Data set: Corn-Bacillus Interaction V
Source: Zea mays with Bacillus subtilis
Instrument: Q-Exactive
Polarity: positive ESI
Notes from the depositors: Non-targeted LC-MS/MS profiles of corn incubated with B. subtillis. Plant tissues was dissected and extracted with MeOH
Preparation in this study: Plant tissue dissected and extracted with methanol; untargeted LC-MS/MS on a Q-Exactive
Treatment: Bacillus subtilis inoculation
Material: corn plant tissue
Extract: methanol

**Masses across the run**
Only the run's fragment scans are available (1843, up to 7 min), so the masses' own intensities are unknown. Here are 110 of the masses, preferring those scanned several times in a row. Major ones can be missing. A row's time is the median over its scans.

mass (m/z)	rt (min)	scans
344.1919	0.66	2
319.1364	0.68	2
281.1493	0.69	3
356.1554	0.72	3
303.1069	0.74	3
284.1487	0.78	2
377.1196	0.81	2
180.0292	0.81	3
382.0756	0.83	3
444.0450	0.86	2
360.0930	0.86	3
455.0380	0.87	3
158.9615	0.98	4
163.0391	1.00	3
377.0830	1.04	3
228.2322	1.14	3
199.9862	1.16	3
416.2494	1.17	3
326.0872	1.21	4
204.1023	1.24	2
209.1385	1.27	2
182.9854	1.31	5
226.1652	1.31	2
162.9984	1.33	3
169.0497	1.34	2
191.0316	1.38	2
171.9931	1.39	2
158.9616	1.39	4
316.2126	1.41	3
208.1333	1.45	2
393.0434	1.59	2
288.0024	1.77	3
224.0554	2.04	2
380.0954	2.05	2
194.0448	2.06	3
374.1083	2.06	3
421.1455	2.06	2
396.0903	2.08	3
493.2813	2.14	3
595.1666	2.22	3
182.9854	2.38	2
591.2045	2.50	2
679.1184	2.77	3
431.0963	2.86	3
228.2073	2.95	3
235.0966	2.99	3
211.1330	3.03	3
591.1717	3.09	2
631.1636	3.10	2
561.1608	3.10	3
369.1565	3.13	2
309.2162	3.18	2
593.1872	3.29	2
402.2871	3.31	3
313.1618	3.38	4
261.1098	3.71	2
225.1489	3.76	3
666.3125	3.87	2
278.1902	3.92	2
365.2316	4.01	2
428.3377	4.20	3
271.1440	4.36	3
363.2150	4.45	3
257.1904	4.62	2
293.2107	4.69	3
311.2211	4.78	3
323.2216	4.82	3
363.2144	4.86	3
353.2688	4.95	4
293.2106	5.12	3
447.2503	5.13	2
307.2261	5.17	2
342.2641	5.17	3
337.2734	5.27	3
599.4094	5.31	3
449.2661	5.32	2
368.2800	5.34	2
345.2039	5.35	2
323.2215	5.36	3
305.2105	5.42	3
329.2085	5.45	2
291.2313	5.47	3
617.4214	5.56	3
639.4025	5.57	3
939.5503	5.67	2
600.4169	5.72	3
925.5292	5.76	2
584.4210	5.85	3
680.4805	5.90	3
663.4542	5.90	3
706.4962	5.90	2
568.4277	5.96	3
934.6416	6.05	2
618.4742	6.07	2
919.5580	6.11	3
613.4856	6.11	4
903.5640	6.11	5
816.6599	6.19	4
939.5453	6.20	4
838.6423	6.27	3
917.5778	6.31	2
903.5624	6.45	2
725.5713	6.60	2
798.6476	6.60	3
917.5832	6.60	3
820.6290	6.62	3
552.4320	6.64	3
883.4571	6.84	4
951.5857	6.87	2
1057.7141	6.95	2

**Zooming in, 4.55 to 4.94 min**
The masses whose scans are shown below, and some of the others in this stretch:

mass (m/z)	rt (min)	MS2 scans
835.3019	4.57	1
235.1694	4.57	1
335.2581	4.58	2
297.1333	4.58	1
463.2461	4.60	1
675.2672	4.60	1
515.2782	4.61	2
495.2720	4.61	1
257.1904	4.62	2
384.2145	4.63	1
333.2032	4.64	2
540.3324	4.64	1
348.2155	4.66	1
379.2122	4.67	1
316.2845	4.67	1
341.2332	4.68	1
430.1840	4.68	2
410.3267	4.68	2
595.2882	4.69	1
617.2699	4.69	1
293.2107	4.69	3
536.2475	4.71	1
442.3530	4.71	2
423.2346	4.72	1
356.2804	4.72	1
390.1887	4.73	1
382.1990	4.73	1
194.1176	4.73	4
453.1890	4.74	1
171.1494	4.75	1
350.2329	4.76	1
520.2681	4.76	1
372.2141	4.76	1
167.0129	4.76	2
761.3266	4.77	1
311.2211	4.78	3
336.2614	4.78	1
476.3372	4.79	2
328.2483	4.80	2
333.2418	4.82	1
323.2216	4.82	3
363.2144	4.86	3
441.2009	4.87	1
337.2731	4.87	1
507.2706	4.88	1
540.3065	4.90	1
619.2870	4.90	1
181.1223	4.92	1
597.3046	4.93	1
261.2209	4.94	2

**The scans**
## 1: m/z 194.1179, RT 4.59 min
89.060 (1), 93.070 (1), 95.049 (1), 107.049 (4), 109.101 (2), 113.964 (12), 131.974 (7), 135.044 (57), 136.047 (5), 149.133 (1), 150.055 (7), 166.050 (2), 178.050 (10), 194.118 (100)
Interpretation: Likely formula C11H15NO2 ([M+H]+, ion C11H16NO2+). Estimated probability 0.74.
Peak formulas, by exact mass:
- m/z 107.049 C7H7O+ (loss of C4H9NO)
- m/z 135.044 C8H7O2+ (loss of C3H9N)
- m/z 150.055 C8H8NO2+ (loss of C3H8)
- m/z 194.118 C11H16NO2+ precursor

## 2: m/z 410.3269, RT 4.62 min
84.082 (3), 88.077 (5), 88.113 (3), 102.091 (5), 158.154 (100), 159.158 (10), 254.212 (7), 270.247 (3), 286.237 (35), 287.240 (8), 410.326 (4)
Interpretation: Likely formula C24H43NO4 ([M+H]+, ion C24H44NO4+). This scan alone may not settle the call. Estimated probability 0.76.
Peak formulas, by exact mass:
- m/z 88.077 C4H10NO+
- m/z 102.091 C5H12NO+
- m/z 158.154 C9H20NO+
- m/z 254.212 C15H28NO2+
- m/z 286.237 C16H32NO3+
- m/z 410.326 C24H44NO4+ precursor

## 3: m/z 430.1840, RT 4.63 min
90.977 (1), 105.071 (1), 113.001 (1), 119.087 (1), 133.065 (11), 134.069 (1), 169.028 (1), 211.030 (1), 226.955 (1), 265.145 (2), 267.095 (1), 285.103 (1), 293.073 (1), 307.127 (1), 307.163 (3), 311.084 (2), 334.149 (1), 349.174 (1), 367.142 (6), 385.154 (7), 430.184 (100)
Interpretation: Composition C21H29NNaO7+; not identified further. This ion alone may not settle the call. Estimated probability 0.92.
Peak formulas, by exact mass:
- m/z 105.071 C8H9+
- m/z 119.087 C9H11+
- m/z 133.065 C9H9O+
- m/z 265.145 C16H20NNaO+•
- m/z 430.184 C21H29NNaO7+ precursor

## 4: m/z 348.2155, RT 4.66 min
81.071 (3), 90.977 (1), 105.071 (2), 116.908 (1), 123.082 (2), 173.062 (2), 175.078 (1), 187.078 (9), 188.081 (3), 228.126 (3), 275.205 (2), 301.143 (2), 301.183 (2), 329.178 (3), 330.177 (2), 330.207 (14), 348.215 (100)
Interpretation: Tentative composition C20H30NO4+. This scan alone may not settle the call.

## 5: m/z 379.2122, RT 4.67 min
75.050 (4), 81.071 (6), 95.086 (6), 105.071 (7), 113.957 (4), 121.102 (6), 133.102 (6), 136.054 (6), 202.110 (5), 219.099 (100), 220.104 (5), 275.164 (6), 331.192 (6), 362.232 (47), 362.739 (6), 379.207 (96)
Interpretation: Low-mass fragments fit 95.086 C7H11+, 81.071 C6H9+. No confident formula. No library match.

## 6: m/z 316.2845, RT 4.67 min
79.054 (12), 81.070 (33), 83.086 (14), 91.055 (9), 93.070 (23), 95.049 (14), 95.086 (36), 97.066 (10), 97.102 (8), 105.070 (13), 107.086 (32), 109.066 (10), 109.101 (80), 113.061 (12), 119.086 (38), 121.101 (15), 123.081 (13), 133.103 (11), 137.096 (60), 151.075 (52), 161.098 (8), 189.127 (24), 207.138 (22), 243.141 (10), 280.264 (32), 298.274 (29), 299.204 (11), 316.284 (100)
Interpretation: Likely formula C18H37NO3 ([M+H]+, ion C18H38NO3+). Estimated probability 0.89.
Peak formulas, by exact mass:
- m/z 79.054 C6H7+
- m/z 81.070 C6H9+
- m/z 83.086 C6H11+
- m/z 91.055 C7H7+
- m/z 93.070 C7H9+
- m/z 95.049 C6H7O+
- m/z 95.086 C7H11+
- m/z 97.066 C6H9O+
- m/z 105.070 C8H9+
- m/z 107.086 C8H11+
- m/z 109.101 C8H13+
- m/z 119.086 C9H11+
- m/z 121.101 C9H13+
- m/z 123.081 C8H11O+
- m/z 137.096 C9H13O+
- m/z 280.264 C18H34NO+ (loss of 2 H2O)
- m/z 298.274 C18H36NO2+ (loss of H2O)
- m/z 316.284 C18H38NO3+ precursor

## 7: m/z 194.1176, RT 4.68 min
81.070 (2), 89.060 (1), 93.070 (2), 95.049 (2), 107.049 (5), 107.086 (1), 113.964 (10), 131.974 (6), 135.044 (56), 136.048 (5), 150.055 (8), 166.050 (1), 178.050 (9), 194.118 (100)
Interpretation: Likely formula C11H15NO2 ([M+H]+, ion C11H16NO2+). Estimated probability 0.74.
Peak formulas, by exact mass:
- m/z 81.070 C6H9+
- m/z 107.049 C7H7O+ (loss of C4H9NO)
- m/z 135.044 C8H7O2+ (loss of C3H9N)
- m/z 150.055 C8H8NO2+ (loss of C3H8)
- m/z 194.118 C11H16NO2+ precursor

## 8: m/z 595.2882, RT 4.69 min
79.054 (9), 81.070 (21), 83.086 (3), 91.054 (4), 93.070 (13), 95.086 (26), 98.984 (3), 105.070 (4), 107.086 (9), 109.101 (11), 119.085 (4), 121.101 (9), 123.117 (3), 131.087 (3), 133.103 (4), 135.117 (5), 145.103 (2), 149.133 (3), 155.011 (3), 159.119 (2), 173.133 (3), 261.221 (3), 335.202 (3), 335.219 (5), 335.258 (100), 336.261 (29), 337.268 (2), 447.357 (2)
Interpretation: Likely the lipid LPI 18:3 (C27H47O12P, [M+H]+). Estimated probability 0.72.
Peak formulas, by exact mass:
- m/z 79.054 C6H7+
- m/z 81.070 C6H9+
- m/z 91.054 C7H7+
- m/z 93.070 C7H9+
- m/z 95.086 C7H11+
- m/z 105.070 C8H9+
- m/z 107.086 C8H11+
- m/z 109.101 C8H13+
- m/z 119.085 C9H11+
- m/z 121.101 C9H13+
- m/z 135.117 C10H15+
- m/z 335.258 C21H35O3+

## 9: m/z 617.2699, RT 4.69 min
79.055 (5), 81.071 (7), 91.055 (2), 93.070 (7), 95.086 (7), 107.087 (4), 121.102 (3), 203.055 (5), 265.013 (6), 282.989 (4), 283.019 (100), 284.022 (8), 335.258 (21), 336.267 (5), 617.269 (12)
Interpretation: Appears at about the same time as scan 8, and the two masses fit one molecule, C27H47O12P, as [M+H]+ there and [M+Na]+ here. A weak lead: LPI 18:3, C27H47O12P, [M+Na]+. Estimated probability 0.65.
Peak formulas, by exact mass:
- m/z 79.055 C6H7+
- m/z 81.071 C6H9+
- m/z 93.070 C7H9+
- m/z 95.086 C7H11+
- m/z 203.055 C8H11O6+
- m/z 283.019 C6H13NaO9P+
- m/z 335.258 C21H35O3+
- m/z 617.269 C27H47NaO12P+ precursor

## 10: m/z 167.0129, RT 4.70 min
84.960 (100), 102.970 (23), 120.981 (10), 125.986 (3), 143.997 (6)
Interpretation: Likely inorganic or metal-containing ion. Estimated probability 0.80.

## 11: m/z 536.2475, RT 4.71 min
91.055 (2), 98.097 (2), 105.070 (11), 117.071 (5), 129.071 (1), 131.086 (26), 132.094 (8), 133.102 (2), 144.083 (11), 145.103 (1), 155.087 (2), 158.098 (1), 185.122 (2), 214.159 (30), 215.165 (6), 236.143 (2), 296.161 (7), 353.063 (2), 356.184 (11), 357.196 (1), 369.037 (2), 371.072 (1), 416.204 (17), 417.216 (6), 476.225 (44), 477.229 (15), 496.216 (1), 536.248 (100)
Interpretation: Losses from the precursor: C2H4O2 to 476.225, C6H12O6 to 356.184. Low-mass fragments fit 131.086 C10H11+, 105.070 C8H9+, 98.097 C6H12N+. No confident formula. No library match.

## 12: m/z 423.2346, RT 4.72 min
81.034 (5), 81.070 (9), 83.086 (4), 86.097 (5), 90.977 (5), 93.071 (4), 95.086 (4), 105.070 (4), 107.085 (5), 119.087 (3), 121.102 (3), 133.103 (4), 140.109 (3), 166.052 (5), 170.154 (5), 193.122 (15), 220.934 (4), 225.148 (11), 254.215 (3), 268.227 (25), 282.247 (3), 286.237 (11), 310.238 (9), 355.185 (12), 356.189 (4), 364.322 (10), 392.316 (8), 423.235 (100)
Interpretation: Low-mass fragments fit 107.085 C8H11+, 105.070 C8H9+, 95.086 C7H11+, 86.097 C5H12N+, 83.086 C6H11+, 81.070 C6H9+, 81.034 C5H5O+. No confident formula. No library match.

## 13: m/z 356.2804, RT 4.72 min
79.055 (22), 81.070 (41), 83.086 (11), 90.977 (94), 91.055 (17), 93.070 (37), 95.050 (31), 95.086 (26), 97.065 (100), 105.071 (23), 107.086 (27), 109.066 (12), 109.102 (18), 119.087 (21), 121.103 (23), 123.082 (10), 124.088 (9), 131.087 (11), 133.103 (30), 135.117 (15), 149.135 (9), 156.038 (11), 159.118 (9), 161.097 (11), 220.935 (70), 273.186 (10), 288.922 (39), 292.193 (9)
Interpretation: Tentative composition C20H38NO4+. This scan alone may not settle the call.

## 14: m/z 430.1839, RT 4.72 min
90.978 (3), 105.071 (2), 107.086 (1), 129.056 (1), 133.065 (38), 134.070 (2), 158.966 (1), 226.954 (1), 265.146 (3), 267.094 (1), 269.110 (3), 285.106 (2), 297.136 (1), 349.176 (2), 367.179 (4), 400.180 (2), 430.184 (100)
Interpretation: Tentative composition C21H29NNaO7+. This ion alone may not settle the call. Estimated probability 0.80.
Peak formulas, by exact mass:
- m/z 133.065 C9H9O+
- m/z 430.184 C21H29NNaO7+ precursor

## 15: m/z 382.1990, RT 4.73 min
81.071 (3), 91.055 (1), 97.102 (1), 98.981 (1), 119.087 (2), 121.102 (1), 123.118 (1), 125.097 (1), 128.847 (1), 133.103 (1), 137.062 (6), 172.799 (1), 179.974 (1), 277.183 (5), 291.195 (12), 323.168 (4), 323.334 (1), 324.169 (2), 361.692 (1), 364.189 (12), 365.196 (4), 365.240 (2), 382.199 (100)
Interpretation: Tentative composition C18H33KNO5+. This ion alone may not settle the call. Estimated probability 0.57.
Peak formulas, by exact mass:
- m/z 81.071 C6H9+
- m/z 91.055 C7H7+
- m/z 97.102 C7H13+
- m/z 121.102 C9H13+
- m/z 123.118 C9H15+
- m/z 125.097 C8H13O+
- m/z 291.195 C18H27O3+
- m/z 364.189 C18H31KNO4+ (loss of H2O)
- m/z 382.199 C18H33KNO5+ precursor

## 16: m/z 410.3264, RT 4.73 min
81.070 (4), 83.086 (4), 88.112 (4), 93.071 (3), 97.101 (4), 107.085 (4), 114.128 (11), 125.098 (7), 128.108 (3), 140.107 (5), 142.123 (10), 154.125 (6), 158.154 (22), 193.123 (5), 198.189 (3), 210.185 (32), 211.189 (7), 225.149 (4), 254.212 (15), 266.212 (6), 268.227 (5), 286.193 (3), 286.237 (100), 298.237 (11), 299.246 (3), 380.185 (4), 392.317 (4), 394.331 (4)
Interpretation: Composition C24H44NO4+; not identified further. Estimated probability 0.98.
Peak formulas, by exact mass:
- m/z 97.101 C7H13+
- m/z 114.128 C7H16N+
- m/z 140.107 C8H14NO+
- m/z 142.123 C8H16NO+
- m/z 158.154 C9H20NO+
- m/z 193.123 C12H17O2+
- m/z 210.185 C13H24NO+
- m/z 254.212 C15H28NO2+
- m/z 266.212 C16H28NO2+
- m/z 268.227 C16H30NO2+
- m/z 286.237 C16H32NO3+
- m/z 298.237 C17H32NO3+

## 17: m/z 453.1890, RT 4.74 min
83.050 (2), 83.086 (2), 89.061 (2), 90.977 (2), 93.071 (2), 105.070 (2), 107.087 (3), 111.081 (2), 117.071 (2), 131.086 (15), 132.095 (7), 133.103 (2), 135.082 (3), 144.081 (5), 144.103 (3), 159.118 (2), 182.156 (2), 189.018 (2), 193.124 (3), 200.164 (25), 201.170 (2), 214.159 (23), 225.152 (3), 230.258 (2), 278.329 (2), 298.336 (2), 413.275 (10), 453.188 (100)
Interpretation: Tentative composition C24H30NaO7+. This ion alone may not settle the call.

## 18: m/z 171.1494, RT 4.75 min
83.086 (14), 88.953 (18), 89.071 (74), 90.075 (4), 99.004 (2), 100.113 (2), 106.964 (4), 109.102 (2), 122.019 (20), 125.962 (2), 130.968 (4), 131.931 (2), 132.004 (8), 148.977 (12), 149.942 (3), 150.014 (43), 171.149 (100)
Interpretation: Tentative composition C9H19N2O+. This scan alone may not settle the call.

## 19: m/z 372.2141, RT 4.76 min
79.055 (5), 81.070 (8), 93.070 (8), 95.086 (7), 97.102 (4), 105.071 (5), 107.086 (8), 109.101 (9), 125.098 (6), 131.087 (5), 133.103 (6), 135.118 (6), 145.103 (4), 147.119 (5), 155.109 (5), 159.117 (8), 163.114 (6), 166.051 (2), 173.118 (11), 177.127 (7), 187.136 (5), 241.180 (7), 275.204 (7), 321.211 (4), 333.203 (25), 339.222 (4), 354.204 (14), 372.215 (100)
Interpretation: Likely formula C20H31NO4 ([M+Na]+, ion C20H31NNaO4+). This ion alone may not settle the call. Estimated probability 0.89.
Peak formulas, by exact mass:
- m/z 79.055 C6H7+
- m/z 81.070 C6H9+
- m/z 93.070 C7H9+
- m/z 95.086 C7H11+
- m/z 97.102 C7H13+
- m/z 107.086 C8H11+
- m/z 109.101 C8H13+
- m/z 159.117 C12H15+
- m/z 173.118 C9H17O3+
- m/z 177.127 C12H17O+
- m/z 187.136 C13H17N+•
- m/z 241.180 C14H25O3+
- m/z 333.203 C18H30NaO4+ (loss of C2HN)
- m/z 354.204 C20H29NNaO3+ (loss of H2O)
- m/z 372.215 C20H31NNaO4+ precursor

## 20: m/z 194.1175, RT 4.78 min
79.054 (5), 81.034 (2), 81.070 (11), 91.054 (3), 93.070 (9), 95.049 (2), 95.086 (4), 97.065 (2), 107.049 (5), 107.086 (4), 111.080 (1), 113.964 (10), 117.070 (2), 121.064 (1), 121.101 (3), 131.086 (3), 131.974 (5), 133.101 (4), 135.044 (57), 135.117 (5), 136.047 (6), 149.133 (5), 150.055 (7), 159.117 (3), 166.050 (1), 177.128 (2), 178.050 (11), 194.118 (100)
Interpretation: Tentative composition C11H16NO2+. Estimated probability 0.79.
Peak formulas, by exact mass:
- m/z 79.054 C6H7+
- m/z 81.034 C5H5O+
- m/z 81.070 C6H9+
- m/z 91.054 C7H7+
- m/z 93.070 C7H9+
- m/z 95.049 C6H7O+ (loss of C5H9NO)
- m/z 95.086 C7H11+ (loss of C4H5NO2)
- m/z 107.049 C7H7O+ (loss of C4H9NO)
- m/z 107.086 C8H11+ (loss of C3H5NO2)
- m/z 121.101 C9H13+ (loss of C2H3NO2)
- m/z 131.086 C10H11+ (loss of CH5NO2)
- m/z 133.101 C10H13+ (loss of CH3NO2)
- m/z 135.044 C8H7O2+ (loss of C3H9N)
- m/z 135.117 C10H15+ (loss of CHNO2)
- m/z 150.055 C8H8NO2+ (loss of C3H8)
- m/z 194.118 C11H16NO2+ precursor

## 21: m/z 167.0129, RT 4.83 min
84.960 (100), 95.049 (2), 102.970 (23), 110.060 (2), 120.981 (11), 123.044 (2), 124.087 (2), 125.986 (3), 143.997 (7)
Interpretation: Likely inorganic or metal-containing ion. Estimated probability 0.80.

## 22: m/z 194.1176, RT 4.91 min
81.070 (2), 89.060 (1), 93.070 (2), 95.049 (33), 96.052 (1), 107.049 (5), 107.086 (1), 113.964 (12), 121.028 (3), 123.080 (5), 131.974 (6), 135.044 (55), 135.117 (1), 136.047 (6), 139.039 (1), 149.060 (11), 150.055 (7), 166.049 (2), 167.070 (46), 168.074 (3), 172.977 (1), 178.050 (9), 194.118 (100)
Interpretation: Likely formula C11H15NO2 ([M+H]+, ion C11H16NO2+). Estimated probability 0.76.
Peak formulas, by exact mass:
- m/z 95.049 C6H7O+ (loss of C5H9NO)
- m/z 107.049 C7H7O+ (loss of C4H9NO)
- m/z 121.028 C7H5O2+ (loss of C4H11N)
- m/z 123.080 C8H11O+ (loss of C3H5NO)
- m/z 135.044 C8H7O2+ (loss of C3H9N)
- m/z 149.060 C9H9O2+ (loss of C2H7N)
- m/z 150.055 C8H8NO2+ (loss of C3H8)
- m/z 194.118 C11H16NO2+ precursor

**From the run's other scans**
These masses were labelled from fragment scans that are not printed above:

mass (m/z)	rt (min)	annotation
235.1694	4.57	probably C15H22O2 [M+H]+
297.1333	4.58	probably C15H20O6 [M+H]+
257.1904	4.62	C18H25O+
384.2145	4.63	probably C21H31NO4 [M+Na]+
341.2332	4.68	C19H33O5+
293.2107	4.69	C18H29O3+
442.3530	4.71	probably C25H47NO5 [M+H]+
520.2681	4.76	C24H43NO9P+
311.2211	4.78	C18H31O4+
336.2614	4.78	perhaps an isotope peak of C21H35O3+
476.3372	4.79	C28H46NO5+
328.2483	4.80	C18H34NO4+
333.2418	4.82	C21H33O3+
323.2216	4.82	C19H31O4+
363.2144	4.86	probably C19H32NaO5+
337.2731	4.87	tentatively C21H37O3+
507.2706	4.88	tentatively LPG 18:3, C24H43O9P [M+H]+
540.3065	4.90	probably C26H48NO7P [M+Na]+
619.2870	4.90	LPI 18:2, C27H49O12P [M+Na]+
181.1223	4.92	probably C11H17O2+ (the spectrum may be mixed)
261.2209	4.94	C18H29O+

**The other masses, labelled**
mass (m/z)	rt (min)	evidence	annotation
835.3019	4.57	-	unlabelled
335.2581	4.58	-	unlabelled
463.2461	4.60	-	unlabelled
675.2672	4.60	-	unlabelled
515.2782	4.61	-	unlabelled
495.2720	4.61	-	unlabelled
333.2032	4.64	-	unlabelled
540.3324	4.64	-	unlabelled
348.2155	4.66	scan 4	tentatively C20H30NO4+
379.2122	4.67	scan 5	unlabelled
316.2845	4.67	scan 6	probably C18H37NO3 [M+H]+
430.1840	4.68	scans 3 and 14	probably C21H29NNaO7+
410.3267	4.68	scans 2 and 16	probably C24H43NO4 [M+H]+
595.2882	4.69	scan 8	likely LPI 18:3, C27H47O12P [M+H]+
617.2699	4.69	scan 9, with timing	probably [M+Na]+ of the molecule that gives 595.2882 (likely LPI 18:3)
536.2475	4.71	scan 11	unlabelled
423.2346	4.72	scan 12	unlabelled
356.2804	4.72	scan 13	tentatively C20H38NO4+
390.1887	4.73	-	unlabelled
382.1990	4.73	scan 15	tentatively C18H33KNO5+
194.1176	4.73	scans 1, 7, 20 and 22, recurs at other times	probably C11H15NO2 [M+H]+ (perhaps background, or a peak's tail)
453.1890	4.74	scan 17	tentatively C24H30NaO7+
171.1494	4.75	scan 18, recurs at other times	tentatively C9H19N2O+ (perhaps background, or a peak's tail)
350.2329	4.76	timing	probably [M+H]+ of the molecule that gives 372.2141 (C20H31NO4)
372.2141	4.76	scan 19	probably C20H31NO4 [M+Na]+
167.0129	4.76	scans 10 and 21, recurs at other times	probably an inorganic or metal-containing ion (perhaps background, or a peak's tail)
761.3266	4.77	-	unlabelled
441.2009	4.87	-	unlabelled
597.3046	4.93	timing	probably [M+H]+ of the molecule that gives 619.2870 (LPI 18:2)

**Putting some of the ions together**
- At 4.69 min, 2 masses probably come from one molecule, likely LPI 18:3 (C27H47O12P): 595.2882 [M+H]+ and 617.2699 [M+Na]+.
- At 4.76 min, 2 masses probably come from one molecule, C20H31NO4: 372.2141 [M+Na]+ and 350.2329 [M+H]+.
- At 4.90 min, 2 masses probably come from one molecule, LPI 18:2 (C27H49O12P): 619.2870 [M+Na]+ and 597.3046 [M+H]+.